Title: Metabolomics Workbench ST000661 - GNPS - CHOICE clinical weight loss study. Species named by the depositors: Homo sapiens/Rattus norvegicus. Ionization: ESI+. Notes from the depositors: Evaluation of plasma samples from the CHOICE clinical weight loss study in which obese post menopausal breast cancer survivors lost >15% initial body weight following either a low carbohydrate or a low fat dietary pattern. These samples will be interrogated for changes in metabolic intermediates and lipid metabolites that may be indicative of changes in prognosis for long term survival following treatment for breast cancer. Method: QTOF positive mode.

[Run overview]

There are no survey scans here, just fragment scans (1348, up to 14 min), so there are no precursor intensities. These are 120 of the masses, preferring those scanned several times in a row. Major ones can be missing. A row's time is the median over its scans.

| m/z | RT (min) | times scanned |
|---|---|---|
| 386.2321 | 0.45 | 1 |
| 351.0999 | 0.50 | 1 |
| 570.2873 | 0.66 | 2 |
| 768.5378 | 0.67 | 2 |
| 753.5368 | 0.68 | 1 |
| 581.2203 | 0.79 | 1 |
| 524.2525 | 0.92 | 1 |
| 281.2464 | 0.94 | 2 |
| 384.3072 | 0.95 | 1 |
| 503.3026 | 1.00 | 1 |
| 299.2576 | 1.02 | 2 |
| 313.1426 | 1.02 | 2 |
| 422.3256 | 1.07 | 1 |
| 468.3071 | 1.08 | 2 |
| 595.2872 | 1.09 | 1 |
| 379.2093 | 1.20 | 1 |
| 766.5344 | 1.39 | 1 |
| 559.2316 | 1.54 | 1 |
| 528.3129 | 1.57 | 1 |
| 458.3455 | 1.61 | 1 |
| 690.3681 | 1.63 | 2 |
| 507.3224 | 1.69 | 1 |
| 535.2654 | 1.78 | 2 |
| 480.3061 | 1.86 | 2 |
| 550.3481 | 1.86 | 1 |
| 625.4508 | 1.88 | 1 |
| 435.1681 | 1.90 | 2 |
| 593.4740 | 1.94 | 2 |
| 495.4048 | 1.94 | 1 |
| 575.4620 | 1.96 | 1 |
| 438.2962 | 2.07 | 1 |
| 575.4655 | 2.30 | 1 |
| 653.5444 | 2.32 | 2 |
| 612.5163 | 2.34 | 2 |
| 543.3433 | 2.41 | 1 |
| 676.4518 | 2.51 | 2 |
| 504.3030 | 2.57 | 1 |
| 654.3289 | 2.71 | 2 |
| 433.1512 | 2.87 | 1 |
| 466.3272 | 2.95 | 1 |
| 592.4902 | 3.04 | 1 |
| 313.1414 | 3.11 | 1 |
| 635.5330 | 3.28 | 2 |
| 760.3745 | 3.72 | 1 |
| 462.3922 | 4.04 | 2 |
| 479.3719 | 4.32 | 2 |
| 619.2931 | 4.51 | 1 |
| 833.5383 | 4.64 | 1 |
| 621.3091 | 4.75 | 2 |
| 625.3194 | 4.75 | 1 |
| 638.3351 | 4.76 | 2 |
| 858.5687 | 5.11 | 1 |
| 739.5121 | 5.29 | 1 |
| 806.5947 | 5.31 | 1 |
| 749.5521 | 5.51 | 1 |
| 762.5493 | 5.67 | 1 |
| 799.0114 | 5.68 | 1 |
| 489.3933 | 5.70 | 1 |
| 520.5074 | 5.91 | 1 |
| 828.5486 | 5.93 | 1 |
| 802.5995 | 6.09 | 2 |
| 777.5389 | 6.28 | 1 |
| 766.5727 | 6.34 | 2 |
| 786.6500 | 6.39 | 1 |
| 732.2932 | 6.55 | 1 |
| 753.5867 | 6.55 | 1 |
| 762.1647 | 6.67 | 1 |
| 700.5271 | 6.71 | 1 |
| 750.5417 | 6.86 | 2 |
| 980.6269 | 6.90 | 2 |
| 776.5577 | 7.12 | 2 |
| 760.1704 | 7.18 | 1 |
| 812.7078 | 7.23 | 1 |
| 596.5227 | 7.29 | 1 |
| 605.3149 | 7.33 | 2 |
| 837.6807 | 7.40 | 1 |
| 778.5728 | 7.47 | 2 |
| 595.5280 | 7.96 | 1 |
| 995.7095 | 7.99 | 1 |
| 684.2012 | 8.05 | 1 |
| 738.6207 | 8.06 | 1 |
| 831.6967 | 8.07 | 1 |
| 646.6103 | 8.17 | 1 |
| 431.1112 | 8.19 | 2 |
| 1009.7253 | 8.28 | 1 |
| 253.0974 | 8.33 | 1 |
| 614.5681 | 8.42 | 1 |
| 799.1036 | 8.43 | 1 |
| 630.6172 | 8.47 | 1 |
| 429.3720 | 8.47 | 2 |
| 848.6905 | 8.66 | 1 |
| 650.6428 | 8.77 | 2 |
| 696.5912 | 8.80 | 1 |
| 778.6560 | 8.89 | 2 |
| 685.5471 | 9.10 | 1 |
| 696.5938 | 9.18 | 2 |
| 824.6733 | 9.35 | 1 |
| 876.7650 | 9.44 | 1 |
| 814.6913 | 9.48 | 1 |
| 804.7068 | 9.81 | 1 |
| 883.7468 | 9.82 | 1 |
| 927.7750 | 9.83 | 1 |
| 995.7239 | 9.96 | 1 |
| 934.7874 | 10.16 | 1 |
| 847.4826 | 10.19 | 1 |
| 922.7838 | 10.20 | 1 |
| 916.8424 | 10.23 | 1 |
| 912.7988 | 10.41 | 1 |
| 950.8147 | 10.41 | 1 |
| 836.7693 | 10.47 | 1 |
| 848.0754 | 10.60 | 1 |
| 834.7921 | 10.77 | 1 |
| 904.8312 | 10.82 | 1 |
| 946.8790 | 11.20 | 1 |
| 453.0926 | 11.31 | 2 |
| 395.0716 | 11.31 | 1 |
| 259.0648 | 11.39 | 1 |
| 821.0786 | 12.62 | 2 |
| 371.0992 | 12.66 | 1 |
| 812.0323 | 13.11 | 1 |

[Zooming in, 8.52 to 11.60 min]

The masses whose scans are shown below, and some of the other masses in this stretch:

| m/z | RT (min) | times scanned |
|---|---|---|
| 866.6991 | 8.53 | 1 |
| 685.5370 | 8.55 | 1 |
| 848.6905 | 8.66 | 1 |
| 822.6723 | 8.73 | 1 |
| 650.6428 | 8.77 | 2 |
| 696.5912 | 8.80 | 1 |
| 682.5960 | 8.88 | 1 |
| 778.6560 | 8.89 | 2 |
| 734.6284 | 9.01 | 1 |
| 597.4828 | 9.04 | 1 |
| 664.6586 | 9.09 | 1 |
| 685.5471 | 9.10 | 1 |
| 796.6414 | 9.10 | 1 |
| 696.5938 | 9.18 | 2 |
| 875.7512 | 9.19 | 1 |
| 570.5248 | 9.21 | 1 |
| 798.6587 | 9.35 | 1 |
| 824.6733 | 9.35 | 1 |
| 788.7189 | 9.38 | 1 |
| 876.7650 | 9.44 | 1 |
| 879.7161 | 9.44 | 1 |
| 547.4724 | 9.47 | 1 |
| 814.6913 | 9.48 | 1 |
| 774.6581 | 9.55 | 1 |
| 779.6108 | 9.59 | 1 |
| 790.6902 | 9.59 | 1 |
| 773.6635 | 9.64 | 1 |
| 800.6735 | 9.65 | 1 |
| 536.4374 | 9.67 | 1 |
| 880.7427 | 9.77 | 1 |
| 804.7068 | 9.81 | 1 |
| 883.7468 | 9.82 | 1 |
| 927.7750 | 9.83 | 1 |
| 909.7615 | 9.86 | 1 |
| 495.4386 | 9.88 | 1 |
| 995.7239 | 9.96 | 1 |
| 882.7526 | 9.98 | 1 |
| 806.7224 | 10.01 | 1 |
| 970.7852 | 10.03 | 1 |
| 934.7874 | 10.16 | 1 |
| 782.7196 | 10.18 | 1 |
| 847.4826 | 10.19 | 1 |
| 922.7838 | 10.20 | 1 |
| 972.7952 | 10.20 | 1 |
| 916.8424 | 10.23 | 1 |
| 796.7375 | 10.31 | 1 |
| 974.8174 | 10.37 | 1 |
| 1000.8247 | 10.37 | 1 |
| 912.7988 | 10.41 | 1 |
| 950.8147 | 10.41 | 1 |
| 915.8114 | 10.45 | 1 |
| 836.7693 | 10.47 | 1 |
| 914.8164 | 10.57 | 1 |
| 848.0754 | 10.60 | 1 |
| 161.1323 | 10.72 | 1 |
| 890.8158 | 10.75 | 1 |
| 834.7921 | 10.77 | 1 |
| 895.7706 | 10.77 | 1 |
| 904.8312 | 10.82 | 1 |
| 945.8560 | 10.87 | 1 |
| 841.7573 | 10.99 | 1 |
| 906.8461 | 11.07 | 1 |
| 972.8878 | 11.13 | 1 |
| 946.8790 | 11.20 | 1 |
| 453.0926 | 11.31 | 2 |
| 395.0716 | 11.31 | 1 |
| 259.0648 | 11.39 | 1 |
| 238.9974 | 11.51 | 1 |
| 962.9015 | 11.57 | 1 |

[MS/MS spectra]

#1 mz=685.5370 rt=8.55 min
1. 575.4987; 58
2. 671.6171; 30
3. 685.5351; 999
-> Best ion formula, uncertain: C41H74NaO6+.
Assigned peaks:
- 685.5351 = precursor
- 575.4987 = C35H68NaO4+

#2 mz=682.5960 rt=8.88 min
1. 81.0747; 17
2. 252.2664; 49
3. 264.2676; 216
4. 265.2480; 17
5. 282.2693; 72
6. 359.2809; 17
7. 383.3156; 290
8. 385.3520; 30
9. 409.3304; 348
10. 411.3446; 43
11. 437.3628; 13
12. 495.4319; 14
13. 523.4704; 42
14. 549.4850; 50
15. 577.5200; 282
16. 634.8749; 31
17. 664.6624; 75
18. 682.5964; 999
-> Ion formula C41H80NO6+; adduct and structure open. Estimated probability 0.99. Class: Glycerolipids.
Assigned peaks:
- 682.5964 = precursor
- 577.5200 = C37H69O4+
- 549.4850 = C35H65O4+
- 523.4704 = C33H63O4+
- 409.3304 = C25H45O4+
- 383.3156 = C23H43O4+
- 359.2809 = C20H39O5+
- 264.2676 = C18H34N+

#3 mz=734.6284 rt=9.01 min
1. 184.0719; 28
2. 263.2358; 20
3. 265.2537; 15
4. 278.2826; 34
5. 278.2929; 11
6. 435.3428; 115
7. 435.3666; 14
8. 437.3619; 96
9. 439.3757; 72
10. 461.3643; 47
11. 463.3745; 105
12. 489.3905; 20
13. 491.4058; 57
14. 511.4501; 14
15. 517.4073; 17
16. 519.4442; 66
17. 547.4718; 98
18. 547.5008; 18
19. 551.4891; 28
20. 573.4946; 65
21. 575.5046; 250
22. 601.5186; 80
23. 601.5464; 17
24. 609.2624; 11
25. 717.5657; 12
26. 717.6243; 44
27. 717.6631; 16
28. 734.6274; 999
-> Ion formula C45H84NO6+; adduct and structure open. Estimated probability 0.98. Class: Glycerolipids.
Assigned peaks:
- 734.6274 = precursor
- 717.6243 = C45H83NO5+•
- 601.5186 = C39H69O4+
- 575.5046 = C37H67O4+
- 547.4718 = C35H63O4+
- 461.3643 = C29H49O4+
- 437.3619 = C27H49O4+
- 435.3666 = C24H51O6+
- 265.2537 = C18H33O+
- 263.2358 = C18H31O+

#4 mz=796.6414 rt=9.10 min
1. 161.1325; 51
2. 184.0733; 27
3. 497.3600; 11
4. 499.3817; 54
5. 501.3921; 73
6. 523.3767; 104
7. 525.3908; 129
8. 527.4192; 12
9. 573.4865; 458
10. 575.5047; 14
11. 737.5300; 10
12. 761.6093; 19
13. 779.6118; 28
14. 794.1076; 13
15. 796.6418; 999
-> Best ion formula, uncertain: C50H86NO6+.
Assigned peaks:
- 796.6418 = precursor
- 761.6093 = C50H81O5+ (H2O + NH3 lost)
- 573.4865 = C37H65O4+
- 523.3767 = C34H51O4+
- 501.3921 = C32H53O4+
- 161.1325 = C12H17+

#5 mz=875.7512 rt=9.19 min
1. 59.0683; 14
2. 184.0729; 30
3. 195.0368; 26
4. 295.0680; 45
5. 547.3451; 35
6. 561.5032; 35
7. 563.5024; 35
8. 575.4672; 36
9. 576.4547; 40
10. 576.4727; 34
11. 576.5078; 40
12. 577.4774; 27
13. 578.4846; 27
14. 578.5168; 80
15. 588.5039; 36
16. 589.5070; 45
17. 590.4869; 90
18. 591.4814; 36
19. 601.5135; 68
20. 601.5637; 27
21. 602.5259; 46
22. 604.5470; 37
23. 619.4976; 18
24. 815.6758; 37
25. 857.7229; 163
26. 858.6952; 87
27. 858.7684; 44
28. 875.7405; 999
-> Best ion formula, uncertain: C54H100NO7+. What was isolated is the M+1 isotope of that ion.

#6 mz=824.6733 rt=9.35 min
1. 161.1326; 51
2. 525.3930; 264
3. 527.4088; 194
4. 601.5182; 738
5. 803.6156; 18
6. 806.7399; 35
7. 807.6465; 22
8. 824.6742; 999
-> Best ion formula, uncertain: C52H90NO6+.
Assigned peaks:
- 824.6742 = precursor
- 601.5182 = C39H69O4+
- 527.4088 = C34H55O4+
- 525.3930 = C34H53O4+
- 161.1326 = C12H17+

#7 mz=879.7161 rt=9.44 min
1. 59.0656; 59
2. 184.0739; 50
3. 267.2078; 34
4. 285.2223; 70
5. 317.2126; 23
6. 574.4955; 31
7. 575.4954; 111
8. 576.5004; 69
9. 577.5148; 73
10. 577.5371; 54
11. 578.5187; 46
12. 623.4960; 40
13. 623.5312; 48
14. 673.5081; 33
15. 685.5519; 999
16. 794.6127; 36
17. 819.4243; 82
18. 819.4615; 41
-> Ion formula C55H95N2O6+; adduct and structure open. Another ion of the same compound would help confirm this. Estimated probability 0.90.
Assigned peaks:
- 685.5519 = C42H73N2O5+
- 577.5371 = C41H69O+
- 577.5148 = C32H69N2O6+
- 576.5004 = C36H66NO4+
- 575.4954 = C39H63N2O+
- 285.2223 = C20H29O+

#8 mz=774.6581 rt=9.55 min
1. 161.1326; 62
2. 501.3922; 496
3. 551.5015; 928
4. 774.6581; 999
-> Ion C48H88NO6+, likely [M+NH4]+ of C48H84O6; structure open. Estimated probability 0.95. Class: Glycerolipids.
Assigned peaks:
- 774.6581 = precursor
- 551.5015 = C35H67O4+
- 501.3922 = C32H53O4+
- 161.1326 = C12H17+

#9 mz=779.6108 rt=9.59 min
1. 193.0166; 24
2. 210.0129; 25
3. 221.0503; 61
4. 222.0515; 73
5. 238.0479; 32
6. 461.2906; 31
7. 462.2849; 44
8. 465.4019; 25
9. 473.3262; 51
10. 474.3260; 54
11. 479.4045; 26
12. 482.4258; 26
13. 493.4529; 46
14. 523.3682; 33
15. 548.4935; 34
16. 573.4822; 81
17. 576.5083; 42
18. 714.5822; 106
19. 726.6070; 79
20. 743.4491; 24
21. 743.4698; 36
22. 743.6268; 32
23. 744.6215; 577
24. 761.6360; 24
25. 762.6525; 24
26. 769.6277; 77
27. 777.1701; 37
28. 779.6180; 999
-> Comes out with scan 8, and the two masses fit one molecule, C48H84O6, as [M+NH4]+ there and [M+Na]+ here. The ion is then C48H84NaO6+.

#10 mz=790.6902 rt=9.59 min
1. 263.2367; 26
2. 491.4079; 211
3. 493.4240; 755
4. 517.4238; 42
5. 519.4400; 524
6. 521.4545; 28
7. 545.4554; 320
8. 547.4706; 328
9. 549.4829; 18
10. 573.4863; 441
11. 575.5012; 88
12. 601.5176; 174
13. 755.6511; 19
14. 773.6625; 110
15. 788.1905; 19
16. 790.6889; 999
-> Level 3: TG 46:3 | C49H88O6 | [M+NH4]+. Sum composition; the individual chains are not resolved.
Assigned peaks:
- 790.6889 = precursor
- 773.6625 = C49H89O6+ (NH3 lost)
- 601.5176 = C39H69O4+
- 575.5012 = C37H67O4+
- 573.4863 = C37H65O4+
- 547.4706 = C35H63O4+
- 545.4554 = C35H61O4+
- 519.4400 = C33H59O4+
- 517.4238 = C33H57O4+
- 493.4240 = C31H57O4+
- 491.4079 = C31H55O4+

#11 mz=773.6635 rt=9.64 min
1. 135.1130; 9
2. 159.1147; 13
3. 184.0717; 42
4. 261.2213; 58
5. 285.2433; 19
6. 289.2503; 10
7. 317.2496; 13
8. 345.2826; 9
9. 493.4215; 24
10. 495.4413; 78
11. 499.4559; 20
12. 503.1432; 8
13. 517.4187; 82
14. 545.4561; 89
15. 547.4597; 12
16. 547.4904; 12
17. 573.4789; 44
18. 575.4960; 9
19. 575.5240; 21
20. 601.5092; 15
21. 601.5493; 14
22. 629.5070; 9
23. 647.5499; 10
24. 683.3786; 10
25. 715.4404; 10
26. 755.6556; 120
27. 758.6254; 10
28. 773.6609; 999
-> Appears at about the same time as scan 10, and the two masses fit one molecule, C49H88O6, as [M+NH4]+ there and [M+H]+ here. Going by this scan only: Precursor loses H2O to 755.6556. By mass alone: 135.1130 C5H15N2O2+.

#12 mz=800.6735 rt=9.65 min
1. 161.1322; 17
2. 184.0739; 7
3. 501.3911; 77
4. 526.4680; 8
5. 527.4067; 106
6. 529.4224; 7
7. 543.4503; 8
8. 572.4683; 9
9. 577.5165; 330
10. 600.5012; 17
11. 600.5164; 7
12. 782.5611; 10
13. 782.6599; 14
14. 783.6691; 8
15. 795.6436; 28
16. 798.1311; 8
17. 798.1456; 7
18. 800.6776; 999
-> Ion formula C48H91NNaO6+; adduct and structure open. Another ion of the same compound would help confirm this. Estimated probability 0.94.
Assigned peaks:
- 800.6776 = precursor
- 782.6599 = C48H89NNaO5+ (H2O lost)
- 527.4067 = C32H56NaO4+
- 501.3911 = C30H54NaO4+
- 161.1322 = C12H17+

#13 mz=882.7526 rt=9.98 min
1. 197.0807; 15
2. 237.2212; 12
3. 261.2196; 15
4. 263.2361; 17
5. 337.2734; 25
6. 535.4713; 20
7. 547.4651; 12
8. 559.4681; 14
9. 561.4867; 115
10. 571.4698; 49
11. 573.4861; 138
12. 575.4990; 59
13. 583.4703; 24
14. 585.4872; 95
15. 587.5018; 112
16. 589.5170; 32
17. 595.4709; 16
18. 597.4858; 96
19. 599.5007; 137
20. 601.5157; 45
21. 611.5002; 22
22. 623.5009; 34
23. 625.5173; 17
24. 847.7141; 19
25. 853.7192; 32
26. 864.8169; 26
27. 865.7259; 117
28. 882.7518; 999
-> Ion formula C56H100NO6+; adduct and structure open. Estimated probability 0.97. Class: Glycerolipids.
Assigned peaks:
- 882.7518 = precursor
- 865.7259 = C56H97O6+ (NH3 lost)
- 853.7192 = C54H95NO6+•
- 847.7141 = C56H95O5+ (H2O + NH3 lost)
- 625.5173 = C41H69O4+
- 623.5009 = C41H67O4+
- 611.5002 = C40H67O4+
- 599.5007 = C39H67O4+
- 597.4858 = C39H65O4+
- 595.4709 = C39H63O4+
- 589.5170 = C38H69O4+
- 587.5018 = C38H67O4+
- 585.4872 = C38H65O4+
- 583.4703 = C38H63O4+
- 573.4861 = C37H65O4+
- 571.4698 = C37H63O4+
- 561.4867 = C36H65O4+
- 535.4713 = C34H63O4+
- 337.2734 = C21H37O3+
- 263.2361 = C18H31O+
- 237.2212 = C16H29O+
- 197.0807 = C10H13O4+

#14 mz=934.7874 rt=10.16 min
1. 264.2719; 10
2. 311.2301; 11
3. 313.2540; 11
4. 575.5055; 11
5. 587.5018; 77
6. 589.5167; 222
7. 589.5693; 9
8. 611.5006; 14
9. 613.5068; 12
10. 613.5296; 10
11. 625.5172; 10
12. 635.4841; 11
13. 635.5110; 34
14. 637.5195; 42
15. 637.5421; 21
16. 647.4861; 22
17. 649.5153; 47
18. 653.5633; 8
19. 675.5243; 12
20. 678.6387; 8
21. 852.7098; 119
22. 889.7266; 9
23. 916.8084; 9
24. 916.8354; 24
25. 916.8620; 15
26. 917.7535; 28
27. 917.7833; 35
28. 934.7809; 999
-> Ion formula C60H104NO6+; adduct and structure open. Estimated probability 0.99. Class: Glycerolipids.
Assigned peaks:
- 934.7809 = precursor
- 917.7833 = C60H103NO5+•
- 889.7266 = C58H97O6+ (C2H7N lost)
- 852.7098 = C54H94NO6+ (C6H10 lost)
- 637.5421 = C39H73O6+
- 637.5195 = C42H69O4+
- 635.5110 = C38H69NO6+•
- 625.5172 = C41H69O4+
- 611.5006 = C40H67O4+
- 589.5167 = C38H69O4+
- 587.5018 = C38H67O4+
- 575.5055 = C37H67O4+
- 313.2540 = C22H33O+

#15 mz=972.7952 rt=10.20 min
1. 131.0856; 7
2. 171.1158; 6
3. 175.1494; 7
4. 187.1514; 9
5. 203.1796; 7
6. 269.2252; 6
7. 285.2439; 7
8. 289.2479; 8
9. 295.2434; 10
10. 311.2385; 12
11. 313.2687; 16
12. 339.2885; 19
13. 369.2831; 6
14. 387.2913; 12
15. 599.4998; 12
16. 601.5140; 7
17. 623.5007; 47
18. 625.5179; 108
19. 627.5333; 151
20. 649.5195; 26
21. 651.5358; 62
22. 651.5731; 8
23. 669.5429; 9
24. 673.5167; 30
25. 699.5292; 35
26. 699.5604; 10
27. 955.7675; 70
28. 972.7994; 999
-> Ion formula C63H106NO6+; adduct and structure open. Estimated probability 0.99. Class: Glycerolipids.
Assigned peaks:
- 972.7994 = precursor
- 673.5167 = C45H69O4+
- 669.5429 = C43H73O5+
- 651.5731 = C44H75O3+
- 651.5358 = C43H71O4+
- 649.5195 = C43H69O4+
- 627.5333 = C41H71O4+
- 625.5179 = C41H69O4+
- 623.5007 = C41H67O4+
- 339.2885 = C21H39O3+
- 311.2385 = C22H31O+
- 295.2434 = C22H31+
- 285.2439 = C17H33O3+
- 203.1796 = C15H23+
- 131.0856 = C10H11+

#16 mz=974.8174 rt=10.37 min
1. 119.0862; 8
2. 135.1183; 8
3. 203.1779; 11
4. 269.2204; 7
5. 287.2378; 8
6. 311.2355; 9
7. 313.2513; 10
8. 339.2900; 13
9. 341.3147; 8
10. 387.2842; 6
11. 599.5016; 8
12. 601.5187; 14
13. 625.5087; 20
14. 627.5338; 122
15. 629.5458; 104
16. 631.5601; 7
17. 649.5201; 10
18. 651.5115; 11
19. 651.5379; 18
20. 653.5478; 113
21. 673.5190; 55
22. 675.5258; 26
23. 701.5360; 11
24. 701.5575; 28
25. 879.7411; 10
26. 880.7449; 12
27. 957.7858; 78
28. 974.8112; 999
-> Ion formula C63H108NO6+; adduct and structure open. Estimated probability 0.99.
Assigned peaks:
- 974.8112 = precursor
- 957.7858 = C63H105O6+ (NH3 lost)
- 879.7411 = C57H99O6+ (C6H9N lost)
- 701.5575 = C43H75NO6+•
- 673.5190 = C45H69O4+
- 653.5478 = C43H73O4+
- 651.5379 = C43H71O4+
- 649.5201 = C43H69O4+
- 627.5338 = C41H71O4+
- 625.5087 = C40H67NO4+•
- 601.5187 = C39H69O4+
- 599.5016 = C39H67O4+
- 339.2900 = C21H39O3+
- 313.2513 = C22H33O+
- 311.2355 = C22H31O+
- 287.2378 = C20H31O+
- 119.0862 = C9H11+

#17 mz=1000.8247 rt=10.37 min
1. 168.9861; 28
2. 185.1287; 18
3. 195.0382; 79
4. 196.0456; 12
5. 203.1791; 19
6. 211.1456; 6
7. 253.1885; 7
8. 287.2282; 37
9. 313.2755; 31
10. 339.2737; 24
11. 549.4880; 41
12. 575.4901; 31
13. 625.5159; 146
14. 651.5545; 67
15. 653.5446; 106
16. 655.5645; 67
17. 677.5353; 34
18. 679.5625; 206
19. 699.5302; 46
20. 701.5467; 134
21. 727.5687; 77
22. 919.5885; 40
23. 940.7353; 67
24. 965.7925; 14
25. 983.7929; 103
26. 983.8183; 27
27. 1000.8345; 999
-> Best ion formula, uncertain: C65H108NO6+. What was isolated is the M+2 isotope of that ion. Estimated probability 0.56.

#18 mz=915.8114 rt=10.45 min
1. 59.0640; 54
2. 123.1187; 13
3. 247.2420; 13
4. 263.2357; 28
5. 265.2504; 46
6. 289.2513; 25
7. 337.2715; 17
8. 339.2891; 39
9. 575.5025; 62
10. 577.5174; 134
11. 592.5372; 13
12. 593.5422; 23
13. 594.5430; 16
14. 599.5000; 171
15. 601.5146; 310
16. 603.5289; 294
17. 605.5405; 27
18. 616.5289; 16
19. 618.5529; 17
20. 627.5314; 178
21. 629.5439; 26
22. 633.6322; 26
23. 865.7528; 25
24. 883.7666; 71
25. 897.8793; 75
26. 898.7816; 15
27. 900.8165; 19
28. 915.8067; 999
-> Ion formula C57H107N2O6+; adduct and structure open. Another ion of the same compound would help confirm this. Estimated probability 0.91.
Assigned peaks:
- 915.8067 = precursor
- 898.7816 = C57H104NO6+ (NH3 lost)
- 883.7666 = C56H101NO6+•
- 629.5439 = C36H73N2O6+
- 616.5289 = C39H70NO4+
- 603.5289 = C34H71N2O6+
- 601.5146 = C34H69N2O6+
- 599.5000 = C34H67N2O6+
- 594.5430 = C37H72NO4+
- 575.5025 = C37H67O4+
- 339.2891 = C21H39O3+
- 337.2715 = C16H37N2O5+
- 289.2513 = C20H33O+
- 263.2357 = C18H31O+
- 247.2420 = C18H31+

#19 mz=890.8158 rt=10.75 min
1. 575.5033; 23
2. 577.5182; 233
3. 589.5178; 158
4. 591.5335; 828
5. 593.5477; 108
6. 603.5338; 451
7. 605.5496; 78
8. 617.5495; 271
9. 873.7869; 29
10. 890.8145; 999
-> Lipid: TG 53:2 (C56H104O6, [M+NH4]+).
Assigned peaks:
- 890.8145 = precursor
- 617.5495 = C40H73O4+
- 605.5496 = C39H73O4+
- 603.5338 = C39H71O4+
- 593.5477 = C38H73O4+
- 591.5335 = C38H71O4+
- 589.5178 = C38H69O4+
- 577.5182 = C37H69O4+

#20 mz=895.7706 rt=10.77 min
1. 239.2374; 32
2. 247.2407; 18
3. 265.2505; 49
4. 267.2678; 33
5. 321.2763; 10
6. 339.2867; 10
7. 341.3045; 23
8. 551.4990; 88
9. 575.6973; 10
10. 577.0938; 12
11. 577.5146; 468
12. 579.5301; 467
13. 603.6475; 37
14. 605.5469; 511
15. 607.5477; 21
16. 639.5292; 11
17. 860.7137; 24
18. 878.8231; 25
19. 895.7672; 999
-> Comes out with scan 19, and the two masses fit one molecule, C56H104O6, as [M+NH4]+ there and [M+Na]+ here. So this ion is probably C56H104NaO6+.
Assigned peaks:
- 895.7672 = precursor
- 605.5469 = C37H74NaO4+
- 579.5301 = C35H72NaO4+
- 577.5146 = C35H70NaO4+
- 551.4990 = C33H68NaO4+
- 341.3045 = C21H41O3+
- 267.2678 = C18H35O+
- 265.2505 = C16H34NaO+
- 239.2374 = C16H31O+

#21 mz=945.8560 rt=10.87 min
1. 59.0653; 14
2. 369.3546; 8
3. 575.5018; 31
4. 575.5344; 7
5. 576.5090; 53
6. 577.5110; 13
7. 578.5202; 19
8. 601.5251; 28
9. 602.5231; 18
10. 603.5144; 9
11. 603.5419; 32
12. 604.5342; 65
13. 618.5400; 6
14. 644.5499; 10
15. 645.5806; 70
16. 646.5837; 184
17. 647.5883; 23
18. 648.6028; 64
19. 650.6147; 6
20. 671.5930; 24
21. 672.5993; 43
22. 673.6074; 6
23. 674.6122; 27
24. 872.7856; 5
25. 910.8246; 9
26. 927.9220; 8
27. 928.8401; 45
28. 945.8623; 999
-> Ion formula C59H113N2O6+; adduct and structure open. Another ion of the same compound would help confirm this. Estimated probability 0.95.
Assigned peaks:
- 945.8623 = precursor
- 910.8246 = C59H108NO5+ (H2O + NH3 lost)
- 671.5930 = C39H79N2O6+
- 575.5344 = C33H71N2O5+

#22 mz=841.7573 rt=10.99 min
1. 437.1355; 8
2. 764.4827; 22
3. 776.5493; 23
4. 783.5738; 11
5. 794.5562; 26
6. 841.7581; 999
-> Best ion formula, uncertain: C53H102NaO5+. Another ion of the same compound would help confirm this.

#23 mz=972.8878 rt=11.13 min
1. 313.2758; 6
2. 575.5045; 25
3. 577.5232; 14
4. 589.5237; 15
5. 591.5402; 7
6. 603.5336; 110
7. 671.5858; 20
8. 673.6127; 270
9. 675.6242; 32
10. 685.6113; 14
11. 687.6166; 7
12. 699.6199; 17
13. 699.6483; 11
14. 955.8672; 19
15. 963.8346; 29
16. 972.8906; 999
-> Ion C62H118NO6+, likely [M+NH4]+ of C62H114O6; structure open. Estimated probability 0.97. Class: Glycerolipids.
Assigned peaks:
- 972.8906 = precursor
- 955.8672 = C62H115O6+ (NH3 lost)
- 699.6483 = C43H87O6+
- 685.6113 = C45H81O4+
- 673.6127 = C44H81O4+
- 603.5336 = C39H71O4+
- 575.5045 = C37H67O4+

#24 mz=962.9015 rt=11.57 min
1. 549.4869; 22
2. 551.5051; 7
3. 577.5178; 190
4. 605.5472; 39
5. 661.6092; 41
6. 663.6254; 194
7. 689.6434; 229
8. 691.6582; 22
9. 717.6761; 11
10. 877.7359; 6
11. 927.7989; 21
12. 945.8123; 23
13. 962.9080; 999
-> Best ion formula, uncertain: C61H118NO6+.

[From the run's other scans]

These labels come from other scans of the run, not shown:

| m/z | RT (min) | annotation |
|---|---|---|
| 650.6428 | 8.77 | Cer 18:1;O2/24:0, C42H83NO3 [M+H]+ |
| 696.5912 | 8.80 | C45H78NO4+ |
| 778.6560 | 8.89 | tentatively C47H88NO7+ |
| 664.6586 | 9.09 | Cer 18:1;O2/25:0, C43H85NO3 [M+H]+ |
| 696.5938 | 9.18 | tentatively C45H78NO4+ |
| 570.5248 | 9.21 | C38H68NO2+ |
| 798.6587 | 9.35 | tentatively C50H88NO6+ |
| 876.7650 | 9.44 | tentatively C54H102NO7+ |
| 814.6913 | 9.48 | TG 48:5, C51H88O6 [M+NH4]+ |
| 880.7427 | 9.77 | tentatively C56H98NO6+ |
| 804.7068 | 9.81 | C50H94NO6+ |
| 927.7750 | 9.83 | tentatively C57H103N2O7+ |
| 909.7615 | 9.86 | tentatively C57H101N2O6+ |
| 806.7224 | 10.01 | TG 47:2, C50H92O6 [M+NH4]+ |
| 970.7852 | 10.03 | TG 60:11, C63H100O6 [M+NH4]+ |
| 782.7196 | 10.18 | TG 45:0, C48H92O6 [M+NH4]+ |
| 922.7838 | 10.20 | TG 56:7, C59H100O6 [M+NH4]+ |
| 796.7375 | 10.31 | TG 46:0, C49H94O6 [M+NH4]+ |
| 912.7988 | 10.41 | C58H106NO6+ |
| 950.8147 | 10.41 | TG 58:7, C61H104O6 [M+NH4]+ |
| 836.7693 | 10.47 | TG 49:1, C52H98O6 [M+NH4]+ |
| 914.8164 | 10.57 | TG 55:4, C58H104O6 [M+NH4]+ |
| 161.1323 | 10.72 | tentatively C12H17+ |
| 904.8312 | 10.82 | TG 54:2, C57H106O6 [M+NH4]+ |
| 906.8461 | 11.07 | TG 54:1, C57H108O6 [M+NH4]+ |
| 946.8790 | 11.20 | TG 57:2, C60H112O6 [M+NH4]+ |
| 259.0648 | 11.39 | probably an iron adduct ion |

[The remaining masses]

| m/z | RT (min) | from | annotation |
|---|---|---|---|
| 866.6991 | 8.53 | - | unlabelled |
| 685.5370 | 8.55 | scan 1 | tentatively C41H74NaO6+ |
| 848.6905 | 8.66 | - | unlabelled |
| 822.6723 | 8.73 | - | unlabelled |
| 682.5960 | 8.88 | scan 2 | C41H80NO6+ |
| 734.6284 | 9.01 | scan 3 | C45H84NO6+ |
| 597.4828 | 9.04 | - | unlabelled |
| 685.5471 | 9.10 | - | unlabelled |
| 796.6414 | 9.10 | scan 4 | tentatively C50H86NO6+ |
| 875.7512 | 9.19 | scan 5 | perhaps an isotope peak of C54H100NO7+ |
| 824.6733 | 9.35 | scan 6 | tentatively C52H90NO6+ |
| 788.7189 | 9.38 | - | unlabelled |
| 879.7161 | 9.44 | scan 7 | probably C55H95N2O6+ |
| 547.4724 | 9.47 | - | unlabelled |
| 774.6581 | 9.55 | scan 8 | probably C48H84O6 [M+NH4]+ |
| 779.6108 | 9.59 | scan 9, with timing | probably [M+Na]+ of the molecule that gives 774.6581 (C48H84O6) |
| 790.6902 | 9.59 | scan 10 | TG 46:3, C49H88O6 [M+NH4]+ |
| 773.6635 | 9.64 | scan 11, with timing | probably [M+H]+ of the molecule that gives 790.6902 (TG 46:3) |
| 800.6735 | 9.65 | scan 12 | probably C48H91NNaO6+ |
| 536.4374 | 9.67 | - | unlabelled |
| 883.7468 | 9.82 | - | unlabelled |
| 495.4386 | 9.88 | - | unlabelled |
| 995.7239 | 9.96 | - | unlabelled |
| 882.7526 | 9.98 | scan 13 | C56H100NO6+ |
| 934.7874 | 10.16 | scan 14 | C60H104NO6+ |
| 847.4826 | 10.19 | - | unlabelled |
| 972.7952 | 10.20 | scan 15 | C63H106NO6+ |
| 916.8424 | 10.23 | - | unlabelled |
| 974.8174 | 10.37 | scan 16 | C63H108NO6+ |
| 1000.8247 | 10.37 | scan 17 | perhaps an isotope peak of C65H108NO6+ |
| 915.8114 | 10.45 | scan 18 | probably C57H107N2O6+ |
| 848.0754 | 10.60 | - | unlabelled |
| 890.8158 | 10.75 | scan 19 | TG 53:2, C56H104O6 [M+NH4]+ |
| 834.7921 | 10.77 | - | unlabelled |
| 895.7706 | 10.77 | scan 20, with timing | probably [M+Na]+ of the molecule that gives 890.8158 (TG 53:2) |
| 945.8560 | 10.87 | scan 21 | probably C59H113N2O6+ |
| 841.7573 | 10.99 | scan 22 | tentatively C53H102NaO5+ |
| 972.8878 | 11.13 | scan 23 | probably C62H114O6 [M+NH4]+ |
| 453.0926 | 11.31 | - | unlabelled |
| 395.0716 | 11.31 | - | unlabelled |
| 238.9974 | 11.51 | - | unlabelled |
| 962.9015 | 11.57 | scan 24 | perhaps an isotope peak of C61H118NO6+ |

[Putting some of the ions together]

- At 9.55 min, 2 masses probably come from one molecule, C48H84O6: 774.6581 [M+NH4]+ and 779.6108 [M+Na]+.
- At 9.59 min, 2 masses probably come from one molecule, TG 46:3 (C49H88O6): 790.6902 [M+NH4]+ and 773.6635 [M+H]+.
- At 10.75 min, 2 masses probably come from one molecule, TG 53:2 (C56H104O6): 890.8158 [M+NH4]+ and 895.7706 [M+Na]+.